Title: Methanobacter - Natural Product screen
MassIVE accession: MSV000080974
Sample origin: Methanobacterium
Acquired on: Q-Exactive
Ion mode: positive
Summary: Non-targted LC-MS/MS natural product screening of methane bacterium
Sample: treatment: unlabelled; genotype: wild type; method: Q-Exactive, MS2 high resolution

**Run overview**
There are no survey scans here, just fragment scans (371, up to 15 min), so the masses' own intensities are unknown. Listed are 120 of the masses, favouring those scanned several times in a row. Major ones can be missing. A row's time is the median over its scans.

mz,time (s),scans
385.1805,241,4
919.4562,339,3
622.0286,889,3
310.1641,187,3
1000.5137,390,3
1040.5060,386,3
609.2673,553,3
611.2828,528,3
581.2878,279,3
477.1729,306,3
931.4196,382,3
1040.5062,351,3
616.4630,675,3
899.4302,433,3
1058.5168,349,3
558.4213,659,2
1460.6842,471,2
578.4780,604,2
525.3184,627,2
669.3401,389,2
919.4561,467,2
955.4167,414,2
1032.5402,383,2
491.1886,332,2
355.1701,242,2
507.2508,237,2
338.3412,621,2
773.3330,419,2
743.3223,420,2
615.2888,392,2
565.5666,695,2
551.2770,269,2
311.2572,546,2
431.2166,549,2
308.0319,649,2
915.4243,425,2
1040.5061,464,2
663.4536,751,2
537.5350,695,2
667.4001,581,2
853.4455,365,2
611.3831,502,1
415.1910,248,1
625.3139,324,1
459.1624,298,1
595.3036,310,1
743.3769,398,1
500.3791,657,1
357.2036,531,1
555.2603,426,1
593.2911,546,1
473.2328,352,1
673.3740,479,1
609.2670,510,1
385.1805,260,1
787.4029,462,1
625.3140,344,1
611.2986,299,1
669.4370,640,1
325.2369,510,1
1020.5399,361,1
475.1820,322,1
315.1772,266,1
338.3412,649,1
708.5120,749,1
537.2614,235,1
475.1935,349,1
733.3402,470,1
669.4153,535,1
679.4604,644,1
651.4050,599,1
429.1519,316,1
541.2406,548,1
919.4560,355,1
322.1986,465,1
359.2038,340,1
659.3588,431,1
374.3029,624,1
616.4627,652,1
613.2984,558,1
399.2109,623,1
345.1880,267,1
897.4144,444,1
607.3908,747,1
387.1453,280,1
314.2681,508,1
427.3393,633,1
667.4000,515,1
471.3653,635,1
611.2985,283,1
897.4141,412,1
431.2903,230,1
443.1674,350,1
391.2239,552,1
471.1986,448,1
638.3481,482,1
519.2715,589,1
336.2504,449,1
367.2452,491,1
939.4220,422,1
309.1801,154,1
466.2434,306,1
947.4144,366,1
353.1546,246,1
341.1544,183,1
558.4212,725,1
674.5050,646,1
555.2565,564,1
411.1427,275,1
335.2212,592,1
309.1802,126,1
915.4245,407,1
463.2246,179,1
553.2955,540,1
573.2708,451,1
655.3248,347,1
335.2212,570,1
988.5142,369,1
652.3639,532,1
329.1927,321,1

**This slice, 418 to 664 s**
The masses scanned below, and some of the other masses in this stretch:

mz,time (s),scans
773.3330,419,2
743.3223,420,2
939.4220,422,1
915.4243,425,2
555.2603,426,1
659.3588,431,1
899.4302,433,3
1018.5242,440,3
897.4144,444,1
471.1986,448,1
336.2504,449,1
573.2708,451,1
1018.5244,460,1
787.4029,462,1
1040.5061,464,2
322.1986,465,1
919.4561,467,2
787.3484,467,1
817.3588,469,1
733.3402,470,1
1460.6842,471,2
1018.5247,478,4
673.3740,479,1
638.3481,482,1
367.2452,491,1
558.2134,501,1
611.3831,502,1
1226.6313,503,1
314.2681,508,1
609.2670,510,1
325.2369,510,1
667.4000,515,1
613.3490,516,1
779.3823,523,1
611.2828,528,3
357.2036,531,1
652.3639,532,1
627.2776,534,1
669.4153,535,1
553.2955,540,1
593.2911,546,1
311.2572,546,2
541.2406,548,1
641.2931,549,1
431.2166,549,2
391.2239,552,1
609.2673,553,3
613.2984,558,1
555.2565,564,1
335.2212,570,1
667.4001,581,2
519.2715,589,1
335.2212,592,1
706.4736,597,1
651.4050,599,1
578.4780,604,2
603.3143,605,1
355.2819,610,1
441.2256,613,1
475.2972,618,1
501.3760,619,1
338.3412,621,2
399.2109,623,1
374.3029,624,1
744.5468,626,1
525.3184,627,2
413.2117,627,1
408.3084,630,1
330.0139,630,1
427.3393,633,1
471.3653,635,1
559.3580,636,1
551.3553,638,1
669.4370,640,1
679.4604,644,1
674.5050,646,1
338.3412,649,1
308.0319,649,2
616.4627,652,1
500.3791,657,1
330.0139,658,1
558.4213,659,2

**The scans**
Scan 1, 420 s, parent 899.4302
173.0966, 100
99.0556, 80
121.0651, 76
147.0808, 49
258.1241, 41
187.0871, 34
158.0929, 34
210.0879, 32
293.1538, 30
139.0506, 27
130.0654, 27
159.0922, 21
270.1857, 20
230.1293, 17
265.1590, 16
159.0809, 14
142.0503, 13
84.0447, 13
Best ion formula, uncertain: C46H59N8O11+.
Peak formulas, by exact mass:
- m/z 84.0447 C4H6NO+
- m/z 99.0556 C4H7N2O+
- m/z 121.0651 C8H9O+
- m/z 130.0654 C9H8N+
- m/z 139.0506 C6H7N2O2+
- m/z 142.0503 C6H8NO3+
- m/z 147.0808 C10H11O+
- m/z 158.0929 C6H12N3O2+
- m/z 159.0809 C11H11O+
- m/z 159.0922 C10H11N2+
- m/z 173.0966 C12H13O+
- m/z 187.0871 C11H11N2O+
- m/z 210.0879 C9H12N3O3+
- m/z 230.1293 C13H16N3O+
- m/z 258.1241 C14H16N3O2+
- m/z 265.1590 C19H21O+
- m/z 270.1857 C18H24NO+
- m/z 293.1538 C20H21O2+

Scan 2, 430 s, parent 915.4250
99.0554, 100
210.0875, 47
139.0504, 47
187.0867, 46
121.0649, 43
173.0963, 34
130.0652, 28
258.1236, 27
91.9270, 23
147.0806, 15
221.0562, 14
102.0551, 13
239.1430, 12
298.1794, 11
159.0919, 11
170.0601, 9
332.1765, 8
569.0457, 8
Best ion formula, uncertain: C46H59N8O12+. This scan alone may not settle the call.
Peak formulas, by exact mass:
- m/z 99.0554 C4H7N2O+
- m/z 102.0551 C4H8NO2+
- m/z 121.0649 C8H9O+
- m/z 130.0652 C9H8N+
- m/z 139.0504 C6H7N2O2+
- m/z 147.0806 C10H11O+
- m/z 159.0919 C10H11N2+
- m/z 170.0601 C11H8NO+
- m/z 173.0963 C12H13O+
- m/z 187.0867 C11H11N2O+
- m/z 210.0875 C9H12N3O3+
- m/z 239.1430 C17H19O+
- m/z 258.1236 C14H16N3O2+

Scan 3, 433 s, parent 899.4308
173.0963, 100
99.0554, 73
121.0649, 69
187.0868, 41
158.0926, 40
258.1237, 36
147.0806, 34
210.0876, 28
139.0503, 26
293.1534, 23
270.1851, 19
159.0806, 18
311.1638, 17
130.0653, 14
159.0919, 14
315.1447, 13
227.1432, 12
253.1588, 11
Best ion formula, uncertain: C46H59N8O11+.
Peak formulas, by exact mass:
- m/z 99.0554 C4H7N2O+
- m/z 121.0649 C8H9O+
- m/z 130.0653 C9H8N+
- m/z 139.0503 C6H7N2O2+
- m/z 147.0806 C10H11O+
- m/z 158.0926 C6H12N3O2+
- m/z 159.0806 C11H11O+
- m/z 159.0919 C10H11N2+
- m/z 173.0963 C12H13O+
- m/z 187.0868 C11H11N2O+
- m/z 210.0876 C9H12N3O3+
- m/z 227.1432 C16H19O+
- m/z 253.1588 C18H21O+
- m/z 258.1237 C14H16N3O2+
- m/z 270.1851 C18H24NO+
- m/z 293.1534 C20H21O2+
- m/z 311.1638 C20H23O3+

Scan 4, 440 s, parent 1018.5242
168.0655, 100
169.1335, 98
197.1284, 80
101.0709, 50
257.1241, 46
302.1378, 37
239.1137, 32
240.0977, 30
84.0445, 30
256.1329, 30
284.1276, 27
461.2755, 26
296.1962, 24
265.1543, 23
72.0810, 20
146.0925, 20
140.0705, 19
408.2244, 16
Fragments with one fitting formula: 101.0709 C4H9N2O+, 84.0445 C4H6NO+, 72.0810 C4H10N+. Possible markers: 84.0445 (glutamate or glutamine fragment). Formula: undetermined. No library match.

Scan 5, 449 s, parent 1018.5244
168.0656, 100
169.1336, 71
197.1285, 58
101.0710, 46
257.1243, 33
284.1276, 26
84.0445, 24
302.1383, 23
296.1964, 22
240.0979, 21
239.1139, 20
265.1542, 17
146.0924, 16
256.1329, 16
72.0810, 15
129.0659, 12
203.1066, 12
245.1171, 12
Fragments with one fitting formula: 101.0710 C4H9N2O+, 84.0445 C4H6NO+, 72.0810 C4H10N+. Possible markers: 84.0445 (glutamate or glutamine fragment). Formula: undetermined. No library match.

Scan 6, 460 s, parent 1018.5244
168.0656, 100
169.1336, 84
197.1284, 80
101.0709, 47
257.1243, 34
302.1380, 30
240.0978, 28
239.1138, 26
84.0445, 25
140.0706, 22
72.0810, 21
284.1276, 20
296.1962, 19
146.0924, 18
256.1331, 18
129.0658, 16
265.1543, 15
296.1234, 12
Fragments with one fitting formula: 101.0709 C4H9N2O+, 84.0445 C4H6NO+, 72.0810 C4H10N+. Possible markers: 84.0445 (glutamate or glutamine fragment). Formula: undetermined. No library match.

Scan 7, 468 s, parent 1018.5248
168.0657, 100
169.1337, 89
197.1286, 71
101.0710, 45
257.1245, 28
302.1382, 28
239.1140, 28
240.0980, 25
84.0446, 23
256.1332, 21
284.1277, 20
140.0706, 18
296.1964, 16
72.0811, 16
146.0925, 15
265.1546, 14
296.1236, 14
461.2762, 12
Fragments with one fitting formula: 101.0710 C4H9N2O+, 84.0446 C4H6NO+, 72.0811 C4H10N+. Possible markers: 84.0446 (glutamate or glutamine fragment). Formula: undetermined. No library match.

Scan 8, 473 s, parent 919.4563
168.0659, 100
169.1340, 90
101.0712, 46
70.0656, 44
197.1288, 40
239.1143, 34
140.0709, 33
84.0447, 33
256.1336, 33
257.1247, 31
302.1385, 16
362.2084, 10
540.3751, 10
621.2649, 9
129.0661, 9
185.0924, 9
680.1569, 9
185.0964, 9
Fragments with one fitting formula: 169.1340 C9H17N2O+, 168.0659 C8H10NO3+, 140.0709 C7H10NO2+, 101.0712 C4H9N2O+, 84.0447 C4H6NO+, 70.0656 C4H8N+. Possible markers: 84.0447 (glutamate or glutamine fragment), 70.0656 (proline immonium). Formula: undetermined. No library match.

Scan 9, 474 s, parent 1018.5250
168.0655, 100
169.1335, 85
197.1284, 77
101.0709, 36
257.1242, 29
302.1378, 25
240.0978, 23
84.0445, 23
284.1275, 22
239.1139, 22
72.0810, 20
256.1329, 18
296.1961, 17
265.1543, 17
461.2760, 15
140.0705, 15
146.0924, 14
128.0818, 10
Fragments with one fitting formula: 101.0709 C4H9N2O+, 84.0445 C4H6NO+, 72.0810 C4H10N+. Possible markers: 84.0445 (glutamate or glutamine fragment). Formula: undetermined. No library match.

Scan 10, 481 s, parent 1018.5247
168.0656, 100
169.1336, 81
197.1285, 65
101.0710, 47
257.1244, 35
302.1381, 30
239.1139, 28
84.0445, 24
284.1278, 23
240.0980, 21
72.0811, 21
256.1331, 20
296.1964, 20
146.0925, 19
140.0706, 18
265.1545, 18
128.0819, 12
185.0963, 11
Fragments with one fitting formula: 101.0710 C4H9N2O+, 84.0445 C4H6NO+, 72.0811 C4H10N+. Possible markers: 84.0445 (glutamate or glutamine fragment). Formula: undetermined. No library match.

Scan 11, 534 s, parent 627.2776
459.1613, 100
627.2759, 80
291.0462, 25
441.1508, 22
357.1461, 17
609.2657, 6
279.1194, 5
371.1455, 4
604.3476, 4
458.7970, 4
C32H44NaO11+; most likely C32H44O11 as [M+Na]+. No structure assigned.
Peak formulas, by exact mass:
- m/z 279.1194 C13H20NaO5+
- m/z 291.0462 C12H12NaO7+
- m/z 357.1461 C22H22NaO3+
- m/z 371.1455 C19H24NaO6+
- m/z 441.1508 C22H26NaO8+ loss of C10H18O3
- m/z 609.2657 C32H42NaO10+ loss of H2O
- m/z 627.2759 precursor

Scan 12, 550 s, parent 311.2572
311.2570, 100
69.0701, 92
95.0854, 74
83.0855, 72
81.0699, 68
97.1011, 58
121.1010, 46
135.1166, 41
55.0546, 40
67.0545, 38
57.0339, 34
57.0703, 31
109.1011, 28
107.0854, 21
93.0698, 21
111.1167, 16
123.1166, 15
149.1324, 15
The ion is C19H35O3+.
Peak formulas, by exact mass:
- m/z 55.0546 C4H7+
- m/z 57.0339 C3H5O+
- m/z 57.0703 C4H9+
- m/z 67.0545 C5H7+
- m/z 69.0701 C5H9+
- m/z 81.0699 C6H9+
- m/z 83.0855 C6H11+
- m/z 93.0698 C7H9+
- m/z 95.0854 C7H11+
- m/z 97.1011 C7H13+
- m/z 107.0854 C8H11+
- m/z 109.1011 C8H13+
- m/z 111.1167 C8H15+
- m/z 121.1010 C9H13+ loss of C10H22O3
- m/z 123.1166 C9H15+ loss of C10H20O3
- m/z 135.1166 C10H15+ loss of C9H20O3
- m/z 149.1324 C11H17+ loss of C8H18O3
- m/z 311.2570 precursor

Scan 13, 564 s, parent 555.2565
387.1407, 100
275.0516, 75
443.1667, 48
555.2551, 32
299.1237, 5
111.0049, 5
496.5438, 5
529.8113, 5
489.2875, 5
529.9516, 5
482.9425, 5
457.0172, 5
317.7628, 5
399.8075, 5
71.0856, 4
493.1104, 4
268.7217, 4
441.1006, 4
Candidate ion formulas, none certain: C29H40NaO9+, score 0.11. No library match.

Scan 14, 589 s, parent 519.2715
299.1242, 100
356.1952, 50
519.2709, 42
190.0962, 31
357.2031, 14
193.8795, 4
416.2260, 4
C30H40NaO6+; most likely C30H40O6 as [M+Na]+. No structure assigned.
Peak formulas, by exact mass:
- m/z 299.1242 C16H20NaO4+
- m/z 356.1952 C20H29NaO4+•
- m/z 357.2031 C20H30NaO4+ loss of C10H10O2
- m/z 519.2709 precursor

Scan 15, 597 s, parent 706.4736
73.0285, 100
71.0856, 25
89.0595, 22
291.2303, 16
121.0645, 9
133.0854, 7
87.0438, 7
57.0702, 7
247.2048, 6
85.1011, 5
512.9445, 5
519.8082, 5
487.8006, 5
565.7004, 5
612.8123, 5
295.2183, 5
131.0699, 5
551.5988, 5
Fragments with one fitting formula: 89.0595 C4H9O2+, 87.0438 C4H7O2+, 85.1011 C6H13+, 73.0285 C3H5O2+, 71.0856 C5H11+, 57.0702 C4H9+. Possible markers: 89.0595 (polyethylene glycol unit). Candidate ion formulas, none certain: C36H68NO12+, score 0.14. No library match.

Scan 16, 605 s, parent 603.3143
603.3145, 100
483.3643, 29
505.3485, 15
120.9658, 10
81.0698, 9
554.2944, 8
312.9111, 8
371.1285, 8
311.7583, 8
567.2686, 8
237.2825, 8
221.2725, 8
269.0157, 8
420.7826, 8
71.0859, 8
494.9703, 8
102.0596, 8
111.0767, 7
Fragments with one fitting formula: 81.0698 C6H9+, 71.0859 C5H11+. Formula: undetermined. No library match.

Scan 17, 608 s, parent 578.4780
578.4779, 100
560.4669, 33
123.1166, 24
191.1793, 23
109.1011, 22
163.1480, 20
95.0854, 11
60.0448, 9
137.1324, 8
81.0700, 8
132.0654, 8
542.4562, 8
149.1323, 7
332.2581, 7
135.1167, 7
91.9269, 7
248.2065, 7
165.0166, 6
[M+H]+ of C35H63NO5; a weak lead is CC1(C)CCCC2(C)C1CCC1(C)C2CCC2C3(C)CCC(C(CO)CC(O)C(O)C(O)C(O)CN)C3CCC21C or something close to it.
Peak formulas, by exact mass:
- m/z 60.0448 C2H6NO+
- m/z 81.0700 C6H9+
- m/z 95.0854 C7H11+
- m/z 109.1011 C8H13+
- m/z 123.1166 C9H15+
- m/z 132.0654 C5H10NO3+
- m/z 135.1167 C10H15+
- m/z 137.1324 C10H17+
- m/z 149.1323 C11H17+
- m/z 163.1480 C12H19+
- m/z 191.1793 C14H23+
- m/z 332.2581 C21H34NO2+
- m/z 542.4562 C35H60NO3+ loss of 2 H2O
- m/z 560.4669 C35H62NO4+ loss of H2O
- m/z 578.4779 precursor

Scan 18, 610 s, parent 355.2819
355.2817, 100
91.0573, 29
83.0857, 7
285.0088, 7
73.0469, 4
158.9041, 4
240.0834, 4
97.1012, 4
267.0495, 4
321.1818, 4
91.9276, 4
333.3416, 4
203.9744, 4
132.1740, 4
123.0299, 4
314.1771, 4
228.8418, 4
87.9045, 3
Best ion formula, uncertain: C21H39O4+. This spectrum alone may not be enough to confirm it.

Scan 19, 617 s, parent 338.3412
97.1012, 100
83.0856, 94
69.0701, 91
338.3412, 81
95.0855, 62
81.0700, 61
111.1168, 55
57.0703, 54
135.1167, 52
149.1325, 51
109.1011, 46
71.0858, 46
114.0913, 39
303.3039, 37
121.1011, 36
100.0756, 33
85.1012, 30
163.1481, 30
C22H44NO+; most likely C22H43NO as [M+H]+. No structure assigned. Class: Fatty Acyls.
Peak formulas, by exact mass:
- m/z 57.0703 C4H9+
- m/z 69.0701 C5H9+
- m/z 71.0858 C5H11+
- m/z 81.0700 C6H9+
- m/z 83.0856 C6H11+
- m/z 85.1012 C6H13+
- m/z 95.0855 C7H11+
- m/z 97.1012 C7H13+
- m/z 100.0756 C5H10NO+
- m/z 109.1011 C8H13+
- m/z 111.1168 C8H15+
- m/z 114.0913 C6H12NO+
- m/z 121.1011 C9H13+
- m/z 135.1167 C10H15+
- m/z 149.1325 C11H17+
- m/z 163.1481 C12H19+
- m/z 303.3039 C22H39+ loss of H2O + NH3
- m/z 338.3412 precursor

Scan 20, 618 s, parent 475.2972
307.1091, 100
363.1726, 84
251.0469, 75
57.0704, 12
Tentatively bis(2,4-ditert-butylphenyl) hydrogen phosphate, CC(C)(C)c1ccc(OP(=O)(O)Oc2ccc(C(C)(C)C)cc2C(C)(C)C)c(C(C)(C)C)c1 (C28H43O4P, [M+H]+).
Chance of each structure for C28H43O4P [M+H]+:
- bis(2,4-ditert-butylphenyl) hydrogen phosphate, CC(C)(C)c1ccc(OP(=O)(O)Oc2ccc(C(C)(C)C)cc2C(C)(C)C)c(C(C)(C)C)c1 (57%)
- something else (43%)
Peak formulas, by exact mass:
- m/z 57.0704 C4H9+
- m/z 251.0469 C12H12O4P+
- m/z 307.1091 C16H20O4P+ loss of C12H24
- m/z 363.1726 C20H28O4P+ loss of C8H16

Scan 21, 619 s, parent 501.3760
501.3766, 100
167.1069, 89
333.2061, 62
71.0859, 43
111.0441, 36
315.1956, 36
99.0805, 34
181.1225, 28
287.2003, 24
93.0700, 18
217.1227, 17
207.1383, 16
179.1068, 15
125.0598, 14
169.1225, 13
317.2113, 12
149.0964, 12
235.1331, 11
Fragments with one fitting formula: 149.0964 C10H13O+, 93.0700 C7H9+, 71.0859 C5H11+. Formula: undetermined. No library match.

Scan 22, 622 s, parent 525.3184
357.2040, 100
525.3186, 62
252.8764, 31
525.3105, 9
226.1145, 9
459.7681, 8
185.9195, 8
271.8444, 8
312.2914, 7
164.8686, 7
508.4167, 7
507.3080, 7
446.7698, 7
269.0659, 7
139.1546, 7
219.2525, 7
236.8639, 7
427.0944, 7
C30H46NaO6+; most likely C30H46O6 as [M+Na]+. No structure assigned.
Peak formulas, by exact mass:
- m/z 507.3080 C30H44NaO5+ loss of H2O
- m/z 525.3186 precursor

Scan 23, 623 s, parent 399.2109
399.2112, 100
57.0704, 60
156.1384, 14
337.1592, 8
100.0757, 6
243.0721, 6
Fragments with one fitting formula: 57.0704 C4H9+. Candidate ion formulas, none certain: C19H31N2O7+, score 0.09. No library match.

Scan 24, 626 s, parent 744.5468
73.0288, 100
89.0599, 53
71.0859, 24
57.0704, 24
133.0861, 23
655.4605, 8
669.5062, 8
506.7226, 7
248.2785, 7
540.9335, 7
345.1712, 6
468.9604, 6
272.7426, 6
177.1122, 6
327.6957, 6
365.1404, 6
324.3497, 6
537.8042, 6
C37H78NO13+; most likely C37H74O13 as [M+NH4]+. No structure assigned.
Peak formulas, by exact mass:
- m/z 57.0704 C4H9+
- m/z 71.0859 C5H11+
- m/z 73.0288 C3H5O2+
- m/z 89.0599 C4H9O2+
- m/z 133.0861 C6H13O3+
- m/z 177.1122 C8H17O4+
- m/z 345.1712 C20H25O5+
- m/z 655.4605 C33H67O12+ loss of C4H11NO

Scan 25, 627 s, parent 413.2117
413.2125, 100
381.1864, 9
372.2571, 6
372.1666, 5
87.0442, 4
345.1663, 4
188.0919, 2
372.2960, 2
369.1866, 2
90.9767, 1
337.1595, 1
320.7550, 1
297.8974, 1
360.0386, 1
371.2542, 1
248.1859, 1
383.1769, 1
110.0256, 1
Mass differences fit CH4O to 381.1864. Fragments with one fitting formula: 87.0442 C4H7O2+. Formula: undetermined. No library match.

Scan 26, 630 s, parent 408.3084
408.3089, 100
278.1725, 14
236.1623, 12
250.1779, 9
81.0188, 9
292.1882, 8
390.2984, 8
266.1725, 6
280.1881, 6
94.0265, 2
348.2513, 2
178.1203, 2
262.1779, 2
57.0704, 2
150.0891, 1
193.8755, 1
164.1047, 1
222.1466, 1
C22H43NNaO4+; most likely C22H43NO4 as [M+Na]+. No structure assigned.
Peak formulas, by exact mass:
- m/z 57.0704 C4H9+
- m/z 94.0265 C3H5NNaO+
- m/z 150.0891 C7H13NNaO+
- m/z 164.1047 C8H15NNaO+
- m/z 178.1203 C9H17NNaO+
- m/z 222.1466 C11H21NNaO2+ loss of C11H22O2
- m/z 236.1623 C12H23NNaO2+ loss of C10H20O2
- m/z 250.1779 C13H25NNaO2+ loss of C9H18O2
- m/z 262.1779 C14H25NNaO2+ loss of C8H18O2
- m/z 266.1725 C13H25NNaO3+ loss of C9H18O
- m/z 278.1725 C14H25NNaO3+ loss of C8H18O
- m/z 280.1881 C14H27NNaO3+ loss of C8H16O
- m/z 292.1882 C15H27NNaO3+ loss of C7H16O
- m/z 348.2513 C19H35NNaO3+ loss of C3H8O
- m/z 390.2984 C22H41NNaO3+ loss of H2O
- m/z 408.3089 precursor

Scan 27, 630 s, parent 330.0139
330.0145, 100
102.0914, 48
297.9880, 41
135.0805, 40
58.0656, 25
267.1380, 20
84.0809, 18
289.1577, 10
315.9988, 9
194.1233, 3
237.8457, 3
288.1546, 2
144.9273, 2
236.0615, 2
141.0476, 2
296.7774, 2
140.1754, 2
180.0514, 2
Mass differences fit CH4O to 297.9880. Fragments with one fitting formula: 84.0809 C5H10N+, 58.0656 C3H8N+. Possible markers: 84.0809 (lysine or pipecolate immonium). Formula: undetermined. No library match.

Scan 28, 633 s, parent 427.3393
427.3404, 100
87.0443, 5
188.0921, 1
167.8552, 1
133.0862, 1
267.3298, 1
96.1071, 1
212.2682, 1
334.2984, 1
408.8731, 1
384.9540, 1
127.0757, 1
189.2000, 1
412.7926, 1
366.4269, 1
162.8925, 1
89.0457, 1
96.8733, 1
Fragments with one fitting formula: 127.0757 C7H11O2+, 87.0443 C4H7O2+. Formula: undetermined. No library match.

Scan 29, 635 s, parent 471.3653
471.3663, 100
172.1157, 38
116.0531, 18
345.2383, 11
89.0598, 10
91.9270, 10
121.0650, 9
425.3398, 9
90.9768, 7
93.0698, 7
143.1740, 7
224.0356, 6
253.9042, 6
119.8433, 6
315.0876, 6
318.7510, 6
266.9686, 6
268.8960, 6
Fragments with one fitting formula: 93.0698 C7H9+, 89.0598 C4H9O2+. Possible markers: 89.0598 (polyethylene glycol unit). Formula: undetermined. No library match.

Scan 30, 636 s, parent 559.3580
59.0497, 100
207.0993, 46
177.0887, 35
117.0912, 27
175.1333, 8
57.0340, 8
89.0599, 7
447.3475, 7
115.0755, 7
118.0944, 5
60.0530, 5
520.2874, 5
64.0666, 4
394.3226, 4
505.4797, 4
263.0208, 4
Fragments with one fitting formula: 89.0599 C4H9O2+, 59.0497 C3H7O+, 57.0340 C3H5O+. Formula: undetermined. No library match.

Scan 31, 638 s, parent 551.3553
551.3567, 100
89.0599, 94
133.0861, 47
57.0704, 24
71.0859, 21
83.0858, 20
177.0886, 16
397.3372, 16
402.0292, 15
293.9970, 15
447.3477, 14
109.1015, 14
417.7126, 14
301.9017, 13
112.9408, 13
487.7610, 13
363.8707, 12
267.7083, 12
Fragments with one fitting formula: 109.1015 C8H13+, 89.0599 C4H9O2+, 83.0858 C6H11+, 71.0859 C5H11+, 57.0704 C4H9+. Possible markers: 89.0599 (polyethylene glycol unit). Formula: undetermined. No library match.

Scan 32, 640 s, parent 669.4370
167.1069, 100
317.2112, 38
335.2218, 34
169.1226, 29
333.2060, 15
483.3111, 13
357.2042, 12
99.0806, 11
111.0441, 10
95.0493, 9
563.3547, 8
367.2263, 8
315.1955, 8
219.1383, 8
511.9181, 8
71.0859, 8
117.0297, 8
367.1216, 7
Best ion formula, uncertain: C40H61O8+.
Peak formulas, by exact mass:
- m/z 71.0859 C5H11+
- m/z 95.0493 C6H7O+
- m/z 99.0806 C6H11O+
- m/z 111.0441 C6H7O2+
- m/z 167.1069 C10H15O2+
- m/z 169.1226 C10H17O2+
- m/z 219.1383 C14H19O2+
- m/z 315.1955 C20H27O3+
- m/z 317.2112 C20H29O3+
- m/z 333.2060 C20H29O4+
- m/z 335.2218 C20H31O4+
- m/z 357.2042 C22H29O4+
- m/z 367.2263 C24H31O3+
- m/z 483.3111 C30H43O5+ loss of C10H18O3
- m/z 563.3547 C32H51O8+ loss of C8H10

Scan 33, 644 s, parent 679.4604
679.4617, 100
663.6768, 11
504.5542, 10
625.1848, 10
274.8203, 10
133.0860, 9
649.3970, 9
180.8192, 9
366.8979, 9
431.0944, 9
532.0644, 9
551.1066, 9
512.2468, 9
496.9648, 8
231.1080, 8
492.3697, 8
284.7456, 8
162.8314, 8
The ion is C33H68NaO12+. Another ion of the same compound would help confirm this.

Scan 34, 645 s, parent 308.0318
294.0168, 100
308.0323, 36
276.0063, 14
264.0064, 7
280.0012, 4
Best ion formula, uncertain: C14H11ClNO5+.
Peak formulas, by exact mass:
- m/z 264.0064 C12H7ClNO4+ loss of C2H4O
- m/z 276.0063 C13H7ClNO4+ loss of CH4O
- m/z 280.0012 C12H7ClNO5+ loss of C2H4
- m/z 294.0168 C13H9ClNO5+ loss of CH2
- m/z 308.0323 precursor

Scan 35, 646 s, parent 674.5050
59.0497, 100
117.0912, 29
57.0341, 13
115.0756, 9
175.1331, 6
[M+NH4]+ of C33H68O12: PPG (11), CC(O)COC(C)COC(C)COC(C)COC(C)COC(C)COC(C)COC(C)COC(C)COC(C)COC(C)CO.
Chance of each structure for C33H68O12 [M+NH4]+:
- PPG (11), CC(O)COC(C)COC(C)COC(C)COC(C)COC(C)COC(C)COC(C)COC(C)COC(C)COC(C)CO (92%)
- something else (8%)
Peak formulas, by exact mass:
- m/z 57.0341 C3H5O+
- m/z 59.0497 C3H7O+
- m/z 115.0756 C6H11O2+
- m/z 117.0912 C6H13O2+
- m/z 175.1331 C9H19O3+

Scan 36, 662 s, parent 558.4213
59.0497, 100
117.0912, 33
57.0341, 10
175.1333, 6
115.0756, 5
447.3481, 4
[M+NH4]+ of C27H56O10: PPG (9), CC(O)COC(C)COC(C)COC(C)COC(C)COC(C)COC(C)COC(C)COC(C)CO. Class: Organooxygen compounds.
Chance of each structure for C27H56O10 [M+NH4]+:
- PPG (9), CC(O)COC(C)COC(C)COC(C)COC(C)COC(C)COC(C)COC(C)COC(C)CO (97%)
- something else (3%)
Peak formulas, by exact mass:
- m/z 57.0341 C3H5O+
- m/z 59.0497 C3H7O+
- m/z 115.0756 C6H11O2+
- m/z 117.0912 C6H13O2+
- m/z 175.1333 C9H19O3+

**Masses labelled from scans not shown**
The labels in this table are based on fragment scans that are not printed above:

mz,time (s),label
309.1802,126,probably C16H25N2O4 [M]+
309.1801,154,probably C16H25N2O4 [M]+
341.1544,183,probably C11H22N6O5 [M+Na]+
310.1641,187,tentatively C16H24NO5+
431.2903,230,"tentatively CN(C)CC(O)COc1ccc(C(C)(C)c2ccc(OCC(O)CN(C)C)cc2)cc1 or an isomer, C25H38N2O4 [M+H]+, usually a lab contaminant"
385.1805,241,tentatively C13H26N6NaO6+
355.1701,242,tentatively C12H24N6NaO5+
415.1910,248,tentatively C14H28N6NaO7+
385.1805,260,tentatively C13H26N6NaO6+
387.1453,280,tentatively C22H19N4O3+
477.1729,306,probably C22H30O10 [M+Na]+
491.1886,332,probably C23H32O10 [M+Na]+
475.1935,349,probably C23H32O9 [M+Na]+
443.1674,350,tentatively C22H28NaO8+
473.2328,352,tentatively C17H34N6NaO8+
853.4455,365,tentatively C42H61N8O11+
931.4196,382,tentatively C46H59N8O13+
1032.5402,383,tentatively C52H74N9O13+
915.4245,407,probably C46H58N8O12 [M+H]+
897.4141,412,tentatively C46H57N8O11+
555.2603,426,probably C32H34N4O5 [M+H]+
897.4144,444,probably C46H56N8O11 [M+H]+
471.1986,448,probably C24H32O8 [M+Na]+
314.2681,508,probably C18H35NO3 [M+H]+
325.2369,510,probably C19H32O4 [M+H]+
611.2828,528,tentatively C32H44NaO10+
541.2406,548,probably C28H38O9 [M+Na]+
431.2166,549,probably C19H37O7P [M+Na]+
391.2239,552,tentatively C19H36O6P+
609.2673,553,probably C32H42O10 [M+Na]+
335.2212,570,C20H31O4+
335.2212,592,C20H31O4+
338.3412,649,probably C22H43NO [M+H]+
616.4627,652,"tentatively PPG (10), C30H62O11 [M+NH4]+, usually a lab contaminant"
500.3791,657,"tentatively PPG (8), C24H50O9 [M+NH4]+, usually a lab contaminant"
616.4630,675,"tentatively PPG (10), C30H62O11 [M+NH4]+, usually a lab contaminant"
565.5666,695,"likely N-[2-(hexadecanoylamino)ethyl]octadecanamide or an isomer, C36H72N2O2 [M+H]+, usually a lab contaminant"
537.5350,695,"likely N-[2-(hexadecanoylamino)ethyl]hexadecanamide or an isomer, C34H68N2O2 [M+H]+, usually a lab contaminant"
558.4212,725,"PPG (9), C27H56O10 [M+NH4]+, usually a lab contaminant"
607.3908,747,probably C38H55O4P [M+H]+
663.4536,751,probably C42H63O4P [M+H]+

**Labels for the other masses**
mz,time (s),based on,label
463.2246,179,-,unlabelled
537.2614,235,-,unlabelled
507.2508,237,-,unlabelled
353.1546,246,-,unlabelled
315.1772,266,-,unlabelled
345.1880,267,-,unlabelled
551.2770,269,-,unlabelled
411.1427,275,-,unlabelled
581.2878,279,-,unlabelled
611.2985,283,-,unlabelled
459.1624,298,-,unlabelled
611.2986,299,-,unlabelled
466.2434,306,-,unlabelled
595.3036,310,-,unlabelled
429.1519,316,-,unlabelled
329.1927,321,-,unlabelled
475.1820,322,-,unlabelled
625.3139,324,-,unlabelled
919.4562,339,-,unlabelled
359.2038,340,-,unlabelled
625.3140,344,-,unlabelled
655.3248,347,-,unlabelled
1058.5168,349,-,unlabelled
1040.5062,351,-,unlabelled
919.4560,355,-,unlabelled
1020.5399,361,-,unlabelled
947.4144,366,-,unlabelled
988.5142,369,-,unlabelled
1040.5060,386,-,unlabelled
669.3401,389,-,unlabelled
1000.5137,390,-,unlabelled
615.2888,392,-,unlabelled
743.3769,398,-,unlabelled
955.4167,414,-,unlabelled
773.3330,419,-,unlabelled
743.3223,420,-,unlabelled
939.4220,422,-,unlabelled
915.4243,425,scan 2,tentatively C46H59N8O12+
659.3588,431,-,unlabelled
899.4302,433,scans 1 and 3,tentatively C46H59N8O11+
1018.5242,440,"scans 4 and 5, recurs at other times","unlabelled (perhaps background, or a peak's tail)"
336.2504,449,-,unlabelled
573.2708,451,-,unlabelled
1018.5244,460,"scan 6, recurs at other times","unlabelled (perhaps background, or a peak's tail)"
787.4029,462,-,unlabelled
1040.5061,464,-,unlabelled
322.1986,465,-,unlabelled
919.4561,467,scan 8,unlabelled
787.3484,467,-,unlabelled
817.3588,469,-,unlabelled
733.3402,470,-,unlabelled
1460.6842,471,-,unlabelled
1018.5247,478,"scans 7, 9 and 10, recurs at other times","unlabelled (perhaps background, or a peak's tail)"
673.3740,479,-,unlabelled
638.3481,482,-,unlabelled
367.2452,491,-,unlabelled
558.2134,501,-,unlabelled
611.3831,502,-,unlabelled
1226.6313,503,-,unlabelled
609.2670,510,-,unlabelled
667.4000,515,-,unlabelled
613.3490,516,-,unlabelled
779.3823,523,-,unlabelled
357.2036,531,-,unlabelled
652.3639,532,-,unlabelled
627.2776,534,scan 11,probably C32H44O11 [M+Na]+
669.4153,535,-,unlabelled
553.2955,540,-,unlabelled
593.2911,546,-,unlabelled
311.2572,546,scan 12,C19H35O3+
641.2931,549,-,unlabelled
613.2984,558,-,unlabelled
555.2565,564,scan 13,unlabelled
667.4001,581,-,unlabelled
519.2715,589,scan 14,probably C30H40O6 [M+Na]+
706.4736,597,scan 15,unlabelled
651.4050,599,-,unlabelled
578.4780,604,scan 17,"tentatively CC1(C)CCCC2(C)C1CCC1(C)C2CCC2C3(C)CCC(C(CO)CC(O)C(O)C(O)C(O)CN)C3CCC21C or an isomer, C35H63NO5 [M+H]+"
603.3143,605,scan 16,unlabelled
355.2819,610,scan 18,tentatively C21H39O4+
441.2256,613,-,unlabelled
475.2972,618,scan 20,"tentatively bis(2,4-ditert-butylphenyl) hydrogen phosphate, C28H43O4P [M+H]+, usually a lab contaminant"
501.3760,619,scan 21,unlabelled
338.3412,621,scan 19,probably C22H43NO [M+H]+
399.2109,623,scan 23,unlabelled
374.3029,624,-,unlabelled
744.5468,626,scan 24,probably C37H74O13 [M+NH4]+
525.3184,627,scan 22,probably C30H46O6 [M+Na]+
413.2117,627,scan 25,unlabelled
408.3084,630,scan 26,probably C22H43NO4 [M+Na]+
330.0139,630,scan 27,unlabelled
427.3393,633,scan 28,unlabelled
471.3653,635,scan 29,unlabelled
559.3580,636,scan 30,unlabelled
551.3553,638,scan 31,unlabelled
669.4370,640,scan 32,tentatively C40H61O8+
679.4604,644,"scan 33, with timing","probably [M+Na]+ of the molecule that gives 674.5050 (PPG (11)), usually a lab contaminant"
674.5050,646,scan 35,"PPG (11), C33H68O12 [M+NH4]+, usually a lab contaminant"
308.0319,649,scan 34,tentatively C14H11ClNO5+
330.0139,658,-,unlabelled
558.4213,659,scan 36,"PPG (9), C27H56O10 [M+NH4]+, usually a lab contaminant"
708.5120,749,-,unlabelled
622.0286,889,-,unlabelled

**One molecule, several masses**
- At 646 s, 2 masses probably come from one molecule, PPG (11) (C33H68O12), usually a lab contaminant: 674.5050 [M+NH4]+ and 679.4604 [M+Na]+.